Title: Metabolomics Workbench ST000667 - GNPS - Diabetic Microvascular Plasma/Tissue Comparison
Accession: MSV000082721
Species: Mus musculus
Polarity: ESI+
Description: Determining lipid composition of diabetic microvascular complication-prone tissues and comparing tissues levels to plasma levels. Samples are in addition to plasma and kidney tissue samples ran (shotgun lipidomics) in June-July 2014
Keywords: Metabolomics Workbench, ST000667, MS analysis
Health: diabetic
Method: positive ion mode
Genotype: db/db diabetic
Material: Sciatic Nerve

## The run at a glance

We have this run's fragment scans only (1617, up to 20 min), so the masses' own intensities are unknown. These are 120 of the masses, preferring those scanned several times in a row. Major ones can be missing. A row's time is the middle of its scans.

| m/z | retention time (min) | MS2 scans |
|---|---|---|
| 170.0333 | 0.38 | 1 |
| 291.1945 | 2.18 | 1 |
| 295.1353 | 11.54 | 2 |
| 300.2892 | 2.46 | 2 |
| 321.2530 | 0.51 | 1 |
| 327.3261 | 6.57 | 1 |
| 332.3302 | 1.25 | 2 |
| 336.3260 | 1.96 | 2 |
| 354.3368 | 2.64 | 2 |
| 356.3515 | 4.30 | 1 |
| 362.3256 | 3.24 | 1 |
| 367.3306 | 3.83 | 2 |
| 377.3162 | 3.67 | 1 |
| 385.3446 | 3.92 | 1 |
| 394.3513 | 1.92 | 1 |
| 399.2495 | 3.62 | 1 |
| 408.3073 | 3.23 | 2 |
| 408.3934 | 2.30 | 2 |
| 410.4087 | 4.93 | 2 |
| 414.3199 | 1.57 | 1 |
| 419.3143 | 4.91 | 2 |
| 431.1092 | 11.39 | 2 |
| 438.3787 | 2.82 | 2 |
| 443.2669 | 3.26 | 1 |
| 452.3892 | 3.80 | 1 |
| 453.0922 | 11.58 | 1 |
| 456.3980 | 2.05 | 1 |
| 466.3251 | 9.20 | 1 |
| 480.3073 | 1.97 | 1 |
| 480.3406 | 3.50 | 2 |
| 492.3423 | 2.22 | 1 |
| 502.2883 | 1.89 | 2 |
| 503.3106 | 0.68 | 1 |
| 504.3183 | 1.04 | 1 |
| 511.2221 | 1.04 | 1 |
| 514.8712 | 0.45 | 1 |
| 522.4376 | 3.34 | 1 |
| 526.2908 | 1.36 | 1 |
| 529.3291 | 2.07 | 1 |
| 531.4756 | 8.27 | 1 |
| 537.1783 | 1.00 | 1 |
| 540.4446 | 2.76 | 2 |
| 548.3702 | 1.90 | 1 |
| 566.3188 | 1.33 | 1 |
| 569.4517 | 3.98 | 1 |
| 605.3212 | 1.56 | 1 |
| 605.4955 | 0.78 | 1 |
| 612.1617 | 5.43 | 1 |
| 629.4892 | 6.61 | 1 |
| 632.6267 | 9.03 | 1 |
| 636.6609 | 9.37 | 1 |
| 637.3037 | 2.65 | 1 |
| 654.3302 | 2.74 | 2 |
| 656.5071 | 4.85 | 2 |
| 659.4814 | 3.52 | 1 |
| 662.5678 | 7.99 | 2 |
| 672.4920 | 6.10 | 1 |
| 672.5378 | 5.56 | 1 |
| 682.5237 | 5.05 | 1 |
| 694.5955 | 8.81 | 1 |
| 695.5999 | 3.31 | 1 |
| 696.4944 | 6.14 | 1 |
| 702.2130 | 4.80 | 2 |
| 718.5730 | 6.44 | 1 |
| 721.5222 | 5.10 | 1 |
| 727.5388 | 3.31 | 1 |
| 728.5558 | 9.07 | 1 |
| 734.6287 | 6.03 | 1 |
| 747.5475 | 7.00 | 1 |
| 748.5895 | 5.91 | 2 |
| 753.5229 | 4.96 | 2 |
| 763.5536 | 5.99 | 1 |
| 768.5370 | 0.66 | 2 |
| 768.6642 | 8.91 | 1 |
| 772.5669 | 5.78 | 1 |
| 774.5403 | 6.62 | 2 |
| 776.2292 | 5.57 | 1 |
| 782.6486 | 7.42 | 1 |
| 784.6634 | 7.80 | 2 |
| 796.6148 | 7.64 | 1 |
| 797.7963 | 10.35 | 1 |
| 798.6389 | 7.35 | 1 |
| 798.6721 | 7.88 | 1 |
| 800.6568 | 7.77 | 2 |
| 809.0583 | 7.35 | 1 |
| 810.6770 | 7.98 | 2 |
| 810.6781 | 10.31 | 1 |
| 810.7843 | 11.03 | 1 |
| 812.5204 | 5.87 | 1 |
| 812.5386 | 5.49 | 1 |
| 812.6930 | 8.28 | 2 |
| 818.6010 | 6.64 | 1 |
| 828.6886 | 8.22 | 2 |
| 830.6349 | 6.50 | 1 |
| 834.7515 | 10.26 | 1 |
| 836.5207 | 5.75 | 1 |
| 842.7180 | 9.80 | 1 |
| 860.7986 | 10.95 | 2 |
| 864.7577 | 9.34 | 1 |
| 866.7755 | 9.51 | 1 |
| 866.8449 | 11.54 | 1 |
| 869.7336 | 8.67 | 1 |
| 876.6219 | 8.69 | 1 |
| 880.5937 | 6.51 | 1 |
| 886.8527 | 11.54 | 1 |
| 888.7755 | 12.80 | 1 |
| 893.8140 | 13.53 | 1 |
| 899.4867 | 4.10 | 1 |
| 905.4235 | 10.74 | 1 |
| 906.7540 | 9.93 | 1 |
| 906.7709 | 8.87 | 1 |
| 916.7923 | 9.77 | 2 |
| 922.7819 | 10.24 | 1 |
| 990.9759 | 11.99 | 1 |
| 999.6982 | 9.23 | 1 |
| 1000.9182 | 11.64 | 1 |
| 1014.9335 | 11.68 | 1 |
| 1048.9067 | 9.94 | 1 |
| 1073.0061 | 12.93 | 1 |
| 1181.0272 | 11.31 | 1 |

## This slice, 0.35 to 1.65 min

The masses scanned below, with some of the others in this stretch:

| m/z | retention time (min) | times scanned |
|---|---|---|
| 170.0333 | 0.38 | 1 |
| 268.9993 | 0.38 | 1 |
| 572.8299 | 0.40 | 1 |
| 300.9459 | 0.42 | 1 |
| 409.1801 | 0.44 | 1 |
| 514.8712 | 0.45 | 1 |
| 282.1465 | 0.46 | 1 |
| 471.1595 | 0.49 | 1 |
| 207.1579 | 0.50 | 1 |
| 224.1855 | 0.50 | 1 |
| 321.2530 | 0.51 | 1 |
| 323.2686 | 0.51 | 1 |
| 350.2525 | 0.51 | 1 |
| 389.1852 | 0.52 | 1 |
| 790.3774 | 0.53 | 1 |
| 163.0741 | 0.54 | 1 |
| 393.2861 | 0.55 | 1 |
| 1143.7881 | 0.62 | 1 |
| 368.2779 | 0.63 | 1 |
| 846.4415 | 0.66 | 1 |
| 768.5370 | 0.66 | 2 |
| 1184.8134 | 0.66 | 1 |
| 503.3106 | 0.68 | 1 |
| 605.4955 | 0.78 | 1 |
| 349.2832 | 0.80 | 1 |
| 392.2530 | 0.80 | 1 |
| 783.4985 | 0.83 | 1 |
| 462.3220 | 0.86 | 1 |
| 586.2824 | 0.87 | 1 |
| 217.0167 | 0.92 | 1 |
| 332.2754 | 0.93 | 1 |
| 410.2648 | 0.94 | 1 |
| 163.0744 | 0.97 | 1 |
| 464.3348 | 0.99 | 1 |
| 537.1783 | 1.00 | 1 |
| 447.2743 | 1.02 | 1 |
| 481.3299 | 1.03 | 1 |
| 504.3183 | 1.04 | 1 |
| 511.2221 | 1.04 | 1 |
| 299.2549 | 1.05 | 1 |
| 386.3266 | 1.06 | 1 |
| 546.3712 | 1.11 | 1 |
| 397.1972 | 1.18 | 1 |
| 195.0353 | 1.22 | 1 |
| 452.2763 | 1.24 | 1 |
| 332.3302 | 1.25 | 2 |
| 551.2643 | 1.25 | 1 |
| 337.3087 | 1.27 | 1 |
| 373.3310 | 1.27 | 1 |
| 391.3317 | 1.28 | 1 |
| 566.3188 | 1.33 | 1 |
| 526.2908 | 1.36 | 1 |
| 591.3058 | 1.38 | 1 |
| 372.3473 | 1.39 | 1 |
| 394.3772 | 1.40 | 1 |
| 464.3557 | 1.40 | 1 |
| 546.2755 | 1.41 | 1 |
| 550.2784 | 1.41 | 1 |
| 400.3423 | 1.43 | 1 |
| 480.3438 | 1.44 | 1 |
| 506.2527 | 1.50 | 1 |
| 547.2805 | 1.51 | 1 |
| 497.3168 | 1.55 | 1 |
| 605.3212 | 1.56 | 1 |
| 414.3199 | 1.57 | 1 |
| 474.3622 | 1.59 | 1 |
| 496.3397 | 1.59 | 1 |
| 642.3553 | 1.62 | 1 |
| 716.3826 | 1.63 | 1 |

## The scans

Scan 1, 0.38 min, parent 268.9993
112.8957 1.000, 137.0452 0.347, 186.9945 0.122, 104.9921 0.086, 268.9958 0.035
Reads as salt cluster ion (C6H9O6Na4+).

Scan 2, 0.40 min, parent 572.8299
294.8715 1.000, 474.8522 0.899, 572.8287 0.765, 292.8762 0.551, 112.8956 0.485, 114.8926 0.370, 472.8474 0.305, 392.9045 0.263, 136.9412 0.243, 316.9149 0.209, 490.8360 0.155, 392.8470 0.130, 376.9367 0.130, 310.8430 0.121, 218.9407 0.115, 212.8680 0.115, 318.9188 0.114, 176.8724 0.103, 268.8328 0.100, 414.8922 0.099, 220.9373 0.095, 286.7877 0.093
Likely inorganic or metal-containing ion.

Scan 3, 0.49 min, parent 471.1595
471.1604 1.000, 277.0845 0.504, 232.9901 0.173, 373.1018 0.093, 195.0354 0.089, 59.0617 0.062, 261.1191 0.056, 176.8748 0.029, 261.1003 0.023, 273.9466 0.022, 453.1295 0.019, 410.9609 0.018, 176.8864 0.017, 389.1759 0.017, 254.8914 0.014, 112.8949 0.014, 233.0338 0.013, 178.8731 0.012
Ion formula probably C20H32KO10+. This ion alone may not settle the call.
Assigned peaks: 277.0845: C13H18KO4+; 471.1604: C20H32KO10+ precursor

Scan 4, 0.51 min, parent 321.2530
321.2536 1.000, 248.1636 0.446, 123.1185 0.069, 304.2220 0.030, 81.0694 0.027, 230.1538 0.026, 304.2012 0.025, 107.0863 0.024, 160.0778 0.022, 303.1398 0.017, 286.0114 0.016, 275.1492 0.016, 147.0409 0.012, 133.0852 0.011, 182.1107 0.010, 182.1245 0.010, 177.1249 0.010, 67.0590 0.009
Candidate ion formulas, none certain: C19H33N2O2+, score 0.10. Low-mass fragments fit 107.0863 C8H11+.

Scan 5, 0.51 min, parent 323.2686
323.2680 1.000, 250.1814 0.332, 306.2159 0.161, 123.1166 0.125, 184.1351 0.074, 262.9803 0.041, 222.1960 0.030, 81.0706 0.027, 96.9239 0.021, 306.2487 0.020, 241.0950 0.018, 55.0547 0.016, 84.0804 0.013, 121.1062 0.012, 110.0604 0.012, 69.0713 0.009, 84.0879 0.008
Ion C19H35N2O2+, likely [M+H]+ of C19H34N2O2; structure open.
Assigned peaks: 55.0547: C4H7+; 81.0706: C6H9+; 123.1166: C9H15+; 250.1814: C15H24NO2+; 323.2680: C19H35N2O2+ precursor
Structure candidates for C19H34N2O2 [M+H]+, most likely first: 0.26 CCC(C)Cc1c(C)c(O)n(C2CC(C)(C)NC(C)(C)C2)c1O; 0.13 CCCCCCC1CC(=O)N(C2CC(C)(C)NC(C)(C)C2)C1=O (in silico); 0.04 CCC(C)C1C(=O)N(C2CC(C)(C)NC(C)(C)C2)C(=O)C1(C)C; 0.57 something else

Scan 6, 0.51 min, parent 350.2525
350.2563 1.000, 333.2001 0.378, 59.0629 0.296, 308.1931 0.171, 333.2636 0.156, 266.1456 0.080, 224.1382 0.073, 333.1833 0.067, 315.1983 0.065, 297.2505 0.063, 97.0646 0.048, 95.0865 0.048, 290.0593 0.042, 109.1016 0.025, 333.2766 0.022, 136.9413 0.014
Low-mass fragments fit 109.1016 C8H13+, 95.0865 C7H11+.

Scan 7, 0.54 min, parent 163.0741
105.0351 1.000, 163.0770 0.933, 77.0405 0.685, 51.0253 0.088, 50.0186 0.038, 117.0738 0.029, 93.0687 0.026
Ion formula probably C10H11O2+. Possibly formed in the source. Much of the strong signal is not assigned to this ion.

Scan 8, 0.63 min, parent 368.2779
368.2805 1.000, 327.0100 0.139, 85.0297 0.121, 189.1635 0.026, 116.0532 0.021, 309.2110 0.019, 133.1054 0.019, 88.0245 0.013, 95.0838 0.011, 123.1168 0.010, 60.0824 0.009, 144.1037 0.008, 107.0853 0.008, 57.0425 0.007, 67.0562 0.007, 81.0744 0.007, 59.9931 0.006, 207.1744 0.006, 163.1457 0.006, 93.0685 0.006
Ion formula C21H38NO4+; adduct and structure open.

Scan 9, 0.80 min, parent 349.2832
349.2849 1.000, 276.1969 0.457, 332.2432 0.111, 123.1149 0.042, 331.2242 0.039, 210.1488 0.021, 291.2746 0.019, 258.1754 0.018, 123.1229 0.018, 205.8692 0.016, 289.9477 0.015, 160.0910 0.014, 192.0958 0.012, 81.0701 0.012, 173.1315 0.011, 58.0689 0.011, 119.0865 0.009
Candidate ion formulas, none certain: C21H37N2O2+, score 0.20.

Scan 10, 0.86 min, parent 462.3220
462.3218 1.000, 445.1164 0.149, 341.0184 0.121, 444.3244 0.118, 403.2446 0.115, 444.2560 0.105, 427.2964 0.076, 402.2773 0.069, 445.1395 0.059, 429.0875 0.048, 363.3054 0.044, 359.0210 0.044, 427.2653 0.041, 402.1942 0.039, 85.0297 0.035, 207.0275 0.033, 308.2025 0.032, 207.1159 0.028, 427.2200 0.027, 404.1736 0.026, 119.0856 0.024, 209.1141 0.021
Low-mass fragments fit 119.0856 C9H11+, 85.0297 C4H5O2+.

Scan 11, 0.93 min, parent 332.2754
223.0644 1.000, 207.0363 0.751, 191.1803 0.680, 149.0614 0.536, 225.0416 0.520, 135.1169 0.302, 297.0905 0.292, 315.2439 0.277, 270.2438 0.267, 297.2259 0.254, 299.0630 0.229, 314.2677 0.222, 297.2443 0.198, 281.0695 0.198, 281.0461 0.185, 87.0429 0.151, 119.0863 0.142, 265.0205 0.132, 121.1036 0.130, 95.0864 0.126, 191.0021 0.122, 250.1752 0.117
Likely siloxane background ion.

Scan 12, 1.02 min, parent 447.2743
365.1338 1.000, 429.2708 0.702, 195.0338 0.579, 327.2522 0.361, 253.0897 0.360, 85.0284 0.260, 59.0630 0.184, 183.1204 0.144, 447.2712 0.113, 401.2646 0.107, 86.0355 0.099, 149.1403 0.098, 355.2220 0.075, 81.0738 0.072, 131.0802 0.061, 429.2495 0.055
Low-mass fragments fit 149.1403 C5H17N4O+, 85.0284 C4H5O2+.

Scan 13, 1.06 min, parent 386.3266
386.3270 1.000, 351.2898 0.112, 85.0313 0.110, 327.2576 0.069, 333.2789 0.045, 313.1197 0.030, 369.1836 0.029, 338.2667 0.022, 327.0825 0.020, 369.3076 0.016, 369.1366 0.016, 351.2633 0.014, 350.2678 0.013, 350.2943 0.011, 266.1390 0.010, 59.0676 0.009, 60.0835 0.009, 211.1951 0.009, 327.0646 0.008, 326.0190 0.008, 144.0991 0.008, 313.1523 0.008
Precursor loses H2O + NH3 to 351.2898, C3H9N to 327.2576.

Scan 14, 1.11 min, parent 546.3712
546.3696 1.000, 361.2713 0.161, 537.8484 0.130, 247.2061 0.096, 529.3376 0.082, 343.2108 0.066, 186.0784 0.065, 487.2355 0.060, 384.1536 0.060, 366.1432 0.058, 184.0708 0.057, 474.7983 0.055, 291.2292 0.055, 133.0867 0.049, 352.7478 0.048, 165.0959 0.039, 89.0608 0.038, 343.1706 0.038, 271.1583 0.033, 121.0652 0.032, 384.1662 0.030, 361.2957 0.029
Low-mass fragments fit 89.0608 C4H9O2+.

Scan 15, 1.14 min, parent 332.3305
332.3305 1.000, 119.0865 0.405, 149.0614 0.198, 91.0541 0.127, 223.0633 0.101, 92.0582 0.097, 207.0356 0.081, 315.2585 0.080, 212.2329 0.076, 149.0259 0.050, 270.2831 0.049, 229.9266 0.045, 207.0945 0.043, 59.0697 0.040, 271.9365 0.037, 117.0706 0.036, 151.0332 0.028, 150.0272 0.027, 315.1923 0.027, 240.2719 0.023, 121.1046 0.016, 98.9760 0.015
[M]+ of C23H42N; a weak lead is dodecyl-[(4-ethylphenyl)methyl]-dimethylazanium, CCCCCCCCCCCC[N+](C)(C)Cc1ccc(CC)cc1 or something close to it.

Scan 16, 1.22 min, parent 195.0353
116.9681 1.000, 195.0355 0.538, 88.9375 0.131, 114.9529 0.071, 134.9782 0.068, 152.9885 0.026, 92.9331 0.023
Likely inorganic or metal-containing ion.

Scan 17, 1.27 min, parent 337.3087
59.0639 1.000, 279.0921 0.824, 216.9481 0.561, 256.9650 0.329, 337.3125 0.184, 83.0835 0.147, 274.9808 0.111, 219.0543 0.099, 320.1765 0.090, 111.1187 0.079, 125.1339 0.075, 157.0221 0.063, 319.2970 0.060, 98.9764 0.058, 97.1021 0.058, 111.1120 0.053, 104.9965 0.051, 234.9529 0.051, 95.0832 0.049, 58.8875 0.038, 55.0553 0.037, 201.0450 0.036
Low-mass fragments fit 125.1339 C9H17+, 97.1021 C7H13+.

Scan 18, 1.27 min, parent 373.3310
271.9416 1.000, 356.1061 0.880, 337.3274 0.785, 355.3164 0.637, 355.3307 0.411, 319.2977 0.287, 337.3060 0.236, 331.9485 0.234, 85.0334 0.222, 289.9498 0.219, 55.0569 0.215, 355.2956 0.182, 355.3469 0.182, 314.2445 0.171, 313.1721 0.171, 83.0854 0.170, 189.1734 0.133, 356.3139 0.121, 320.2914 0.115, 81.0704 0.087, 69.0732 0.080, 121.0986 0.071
Ion formula probably C22H45O4+. This ion alone may not settle the call.

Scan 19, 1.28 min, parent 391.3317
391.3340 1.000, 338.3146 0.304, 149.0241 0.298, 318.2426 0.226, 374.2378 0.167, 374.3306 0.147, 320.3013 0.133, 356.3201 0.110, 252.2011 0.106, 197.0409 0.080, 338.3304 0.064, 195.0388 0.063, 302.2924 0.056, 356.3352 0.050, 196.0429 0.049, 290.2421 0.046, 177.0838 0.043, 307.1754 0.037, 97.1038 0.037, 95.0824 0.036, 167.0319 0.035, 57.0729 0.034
Not annotated.

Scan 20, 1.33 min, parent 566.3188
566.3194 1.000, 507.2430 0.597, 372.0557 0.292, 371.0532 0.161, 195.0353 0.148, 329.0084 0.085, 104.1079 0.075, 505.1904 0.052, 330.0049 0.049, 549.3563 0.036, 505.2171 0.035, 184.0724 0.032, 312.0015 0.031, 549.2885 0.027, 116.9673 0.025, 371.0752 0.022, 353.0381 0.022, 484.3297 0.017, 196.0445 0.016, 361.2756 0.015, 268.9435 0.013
Ion formula C28H50NNaO7P+; adduct and structure open. This ion alone may not settle the call.

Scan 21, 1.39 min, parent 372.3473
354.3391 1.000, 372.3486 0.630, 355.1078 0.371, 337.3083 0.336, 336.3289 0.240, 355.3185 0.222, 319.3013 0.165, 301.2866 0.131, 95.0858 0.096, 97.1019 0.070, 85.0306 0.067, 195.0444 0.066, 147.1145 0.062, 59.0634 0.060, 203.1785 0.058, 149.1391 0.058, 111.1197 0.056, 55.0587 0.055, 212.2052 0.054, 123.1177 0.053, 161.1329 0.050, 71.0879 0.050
Ion C22H46NO3+, likely [M+H]+ of C22H45NO3; structure open.
Assigned peaks: 95.0858: C7H11+; 97.1019: C7H13+; 123.1177: C9H15+; 161.1329: C12H17+; 203.1785: C15H23+; 319.3013: C22H39O+; 336.3289: C22H42NO+; 337.3083: C22H41O2+; 354.3391: C22H44NO2+; 355.3185: C22H43O3+; 372.3486: C22H46NO3+ precursor

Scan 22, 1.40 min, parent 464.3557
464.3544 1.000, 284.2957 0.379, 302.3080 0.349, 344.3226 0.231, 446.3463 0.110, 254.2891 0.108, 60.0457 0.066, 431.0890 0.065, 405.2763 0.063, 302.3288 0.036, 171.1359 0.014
Likely the lipid HexSPB 18:0;O2 (C24H49NO7, [M+H]+).
Assigned peaks: 60.0457: C2H6NO+; 284.2957: C18H38NO+; 302.3080: C18H40NO2+; 446.3463: C24H48NO6+; 464.3544: C24H50NO7+ precursor

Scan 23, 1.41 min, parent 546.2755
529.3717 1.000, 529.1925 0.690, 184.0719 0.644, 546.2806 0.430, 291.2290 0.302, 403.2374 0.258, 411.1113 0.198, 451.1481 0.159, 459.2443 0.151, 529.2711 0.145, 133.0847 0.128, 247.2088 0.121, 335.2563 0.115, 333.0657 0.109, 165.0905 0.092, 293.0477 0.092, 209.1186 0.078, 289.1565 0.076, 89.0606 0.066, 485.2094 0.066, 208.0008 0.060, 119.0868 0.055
Ion formula probably C24H46NNaO9P+. This ion alone may not settle the call.

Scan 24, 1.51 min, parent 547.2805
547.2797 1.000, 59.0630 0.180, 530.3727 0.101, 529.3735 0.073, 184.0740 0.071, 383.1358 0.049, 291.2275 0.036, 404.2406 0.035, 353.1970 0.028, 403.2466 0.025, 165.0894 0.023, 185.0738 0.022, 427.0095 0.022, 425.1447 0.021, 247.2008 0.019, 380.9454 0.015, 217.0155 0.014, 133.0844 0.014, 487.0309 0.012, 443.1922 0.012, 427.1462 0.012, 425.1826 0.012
No confident match or formula.

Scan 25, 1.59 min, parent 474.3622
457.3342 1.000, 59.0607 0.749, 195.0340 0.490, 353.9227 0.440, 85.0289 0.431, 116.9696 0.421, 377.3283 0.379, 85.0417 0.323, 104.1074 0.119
Low-mass fragments fit 104.1074 C5H14NO+, 85.0289 C4H5O2+, 59.0607 C2H7N2+.

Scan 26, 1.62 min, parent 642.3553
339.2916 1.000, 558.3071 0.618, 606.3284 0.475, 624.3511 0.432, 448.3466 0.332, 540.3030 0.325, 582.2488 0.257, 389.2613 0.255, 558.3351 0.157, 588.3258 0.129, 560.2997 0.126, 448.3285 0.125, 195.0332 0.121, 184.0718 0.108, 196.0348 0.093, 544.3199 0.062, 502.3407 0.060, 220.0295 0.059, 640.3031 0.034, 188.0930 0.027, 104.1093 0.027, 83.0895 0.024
Precursor loses H2O to 624.3511, 3 H2O to 588.3258.

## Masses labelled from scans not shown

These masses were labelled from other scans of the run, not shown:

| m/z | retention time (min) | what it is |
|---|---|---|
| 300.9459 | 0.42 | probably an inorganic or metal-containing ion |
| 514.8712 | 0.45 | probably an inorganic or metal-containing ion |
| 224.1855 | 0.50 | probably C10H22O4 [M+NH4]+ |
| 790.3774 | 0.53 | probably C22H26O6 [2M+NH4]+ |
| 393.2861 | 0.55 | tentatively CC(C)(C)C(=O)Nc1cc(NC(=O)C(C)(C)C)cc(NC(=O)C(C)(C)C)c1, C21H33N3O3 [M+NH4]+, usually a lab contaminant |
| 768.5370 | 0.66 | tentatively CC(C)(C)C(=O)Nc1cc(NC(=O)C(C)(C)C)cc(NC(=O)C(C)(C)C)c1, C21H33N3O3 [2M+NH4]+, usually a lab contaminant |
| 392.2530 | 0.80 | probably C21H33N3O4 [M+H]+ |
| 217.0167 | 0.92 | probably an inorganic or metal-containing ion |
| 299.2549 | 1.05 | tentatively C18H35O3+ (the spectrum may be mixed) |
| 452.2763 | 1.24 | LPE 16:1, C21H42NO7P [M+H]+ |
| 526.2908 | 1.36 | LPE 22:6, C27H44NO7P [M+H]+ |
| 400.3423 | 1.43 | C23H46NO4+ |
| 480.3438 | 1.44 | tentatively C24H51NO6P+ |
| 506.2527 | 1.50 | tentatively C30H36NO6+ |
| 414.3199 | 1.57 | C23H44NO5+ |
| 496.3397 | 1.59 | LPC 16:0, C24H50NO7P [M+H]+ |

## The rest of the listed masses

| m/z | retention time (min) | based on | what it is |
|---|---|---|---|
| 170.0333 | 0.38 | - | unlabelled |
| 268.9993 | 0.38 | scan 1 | probably a salt cluster ion |
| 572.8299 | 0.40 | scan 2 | probably an inorganic or metal-containing ion |
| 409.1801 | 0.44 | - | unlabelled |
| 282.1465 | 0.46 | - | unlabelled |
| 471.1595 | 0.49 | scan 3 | tentatively C20H32KO10+ |
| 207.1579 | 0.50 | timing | probably [M+H]+ of the molecule that gives 224.1855 (C10H22O4) |
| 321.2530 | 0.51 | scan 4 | unlabelled |
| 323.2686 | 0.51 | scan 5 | probably C19H34N2O2 [M+H]+ |
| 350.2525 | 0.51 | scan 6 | unlabelled |
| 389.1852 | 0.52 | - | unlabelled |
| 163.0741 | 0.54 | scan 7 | tentatively C10H11O2+ (the spectrum may be mixed) |
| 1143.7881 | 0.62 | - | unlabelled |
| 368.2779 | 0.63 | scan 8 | probably C21H38NO4+ |
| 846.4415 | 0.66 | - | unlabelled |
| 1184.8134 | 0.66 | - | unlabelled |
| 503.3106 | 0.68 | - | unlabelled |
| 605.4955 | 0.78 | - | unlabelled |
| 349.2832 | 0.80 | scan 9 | unlabelled |
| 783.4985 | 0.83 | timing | probably [2M+H]+ of the molecule that gives 392.2530 (C21H33N3O4) |
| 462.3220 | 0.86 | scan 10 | unlabelled |
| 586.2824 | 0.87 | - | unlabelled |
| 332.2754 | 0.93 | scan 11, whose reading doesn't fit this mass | unlabelled |
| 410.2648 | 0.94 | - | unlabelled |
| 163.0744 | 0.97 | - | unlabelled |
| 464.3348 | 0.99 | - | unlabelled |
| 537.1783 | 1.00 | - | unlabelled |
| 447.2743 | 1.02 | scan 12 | unlabelled |
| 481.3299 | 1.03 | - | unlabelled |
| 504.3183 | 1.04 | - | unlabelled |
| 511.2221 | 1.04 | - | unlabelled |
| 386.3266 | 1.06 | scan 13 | unlabelled |
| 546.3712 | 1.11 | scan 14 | unlabelled |
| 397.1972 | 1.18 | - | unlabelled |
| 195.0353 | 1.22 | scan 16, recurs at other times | probably an inorganic or metal-containing ion (perhaps background, or a peak's tail) |
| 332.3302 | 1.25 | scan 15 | tentatively dodecyl-[(4-ethylphenyl)methyl]-dimethylazanium or an isomer, C23H42N [M]+, usually a lab contaminant |
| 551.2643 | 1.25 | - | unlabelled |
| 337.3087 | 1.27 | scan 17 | unlabelled |
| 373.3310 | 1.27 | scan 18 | tentatively C22H45O4+ |
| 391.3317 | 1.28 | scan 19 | unlabelled |
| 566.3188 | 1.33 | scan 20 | probably C28H50NNaO7P+ |
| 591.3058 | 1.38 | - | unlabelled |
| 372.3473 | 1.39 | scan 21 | probably C22H45NO3 [M+H]+ |
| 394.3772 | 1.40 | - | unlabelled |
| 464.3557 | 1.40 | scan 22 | likely HexSPB 18:0;O2, C24H49NO7 [M+H]+ |
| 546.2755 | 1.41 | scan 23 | tentatively C24H46NNaO9P+ |
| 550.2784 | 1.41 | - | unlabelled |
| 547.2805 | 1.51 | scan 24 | unlabelled |
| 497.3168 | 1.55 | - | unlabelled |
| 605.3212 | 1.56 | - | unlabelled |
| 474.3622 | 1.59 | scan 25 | unlabelled |
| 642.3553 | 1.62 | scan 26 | unlabelled |
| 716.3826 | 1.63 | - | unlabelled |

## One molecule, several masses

- At 0.50 min, 2 masses probably come from one molecule, C10H22O4: 224.1855 [M+NH4]+ and 207.1579 [M+H]+.
- At 0.80 min, 2 masses probably come from one molecule, C21H33N3O4: 392.2530 [M+H]+ and 783.4985 [2M+H]+.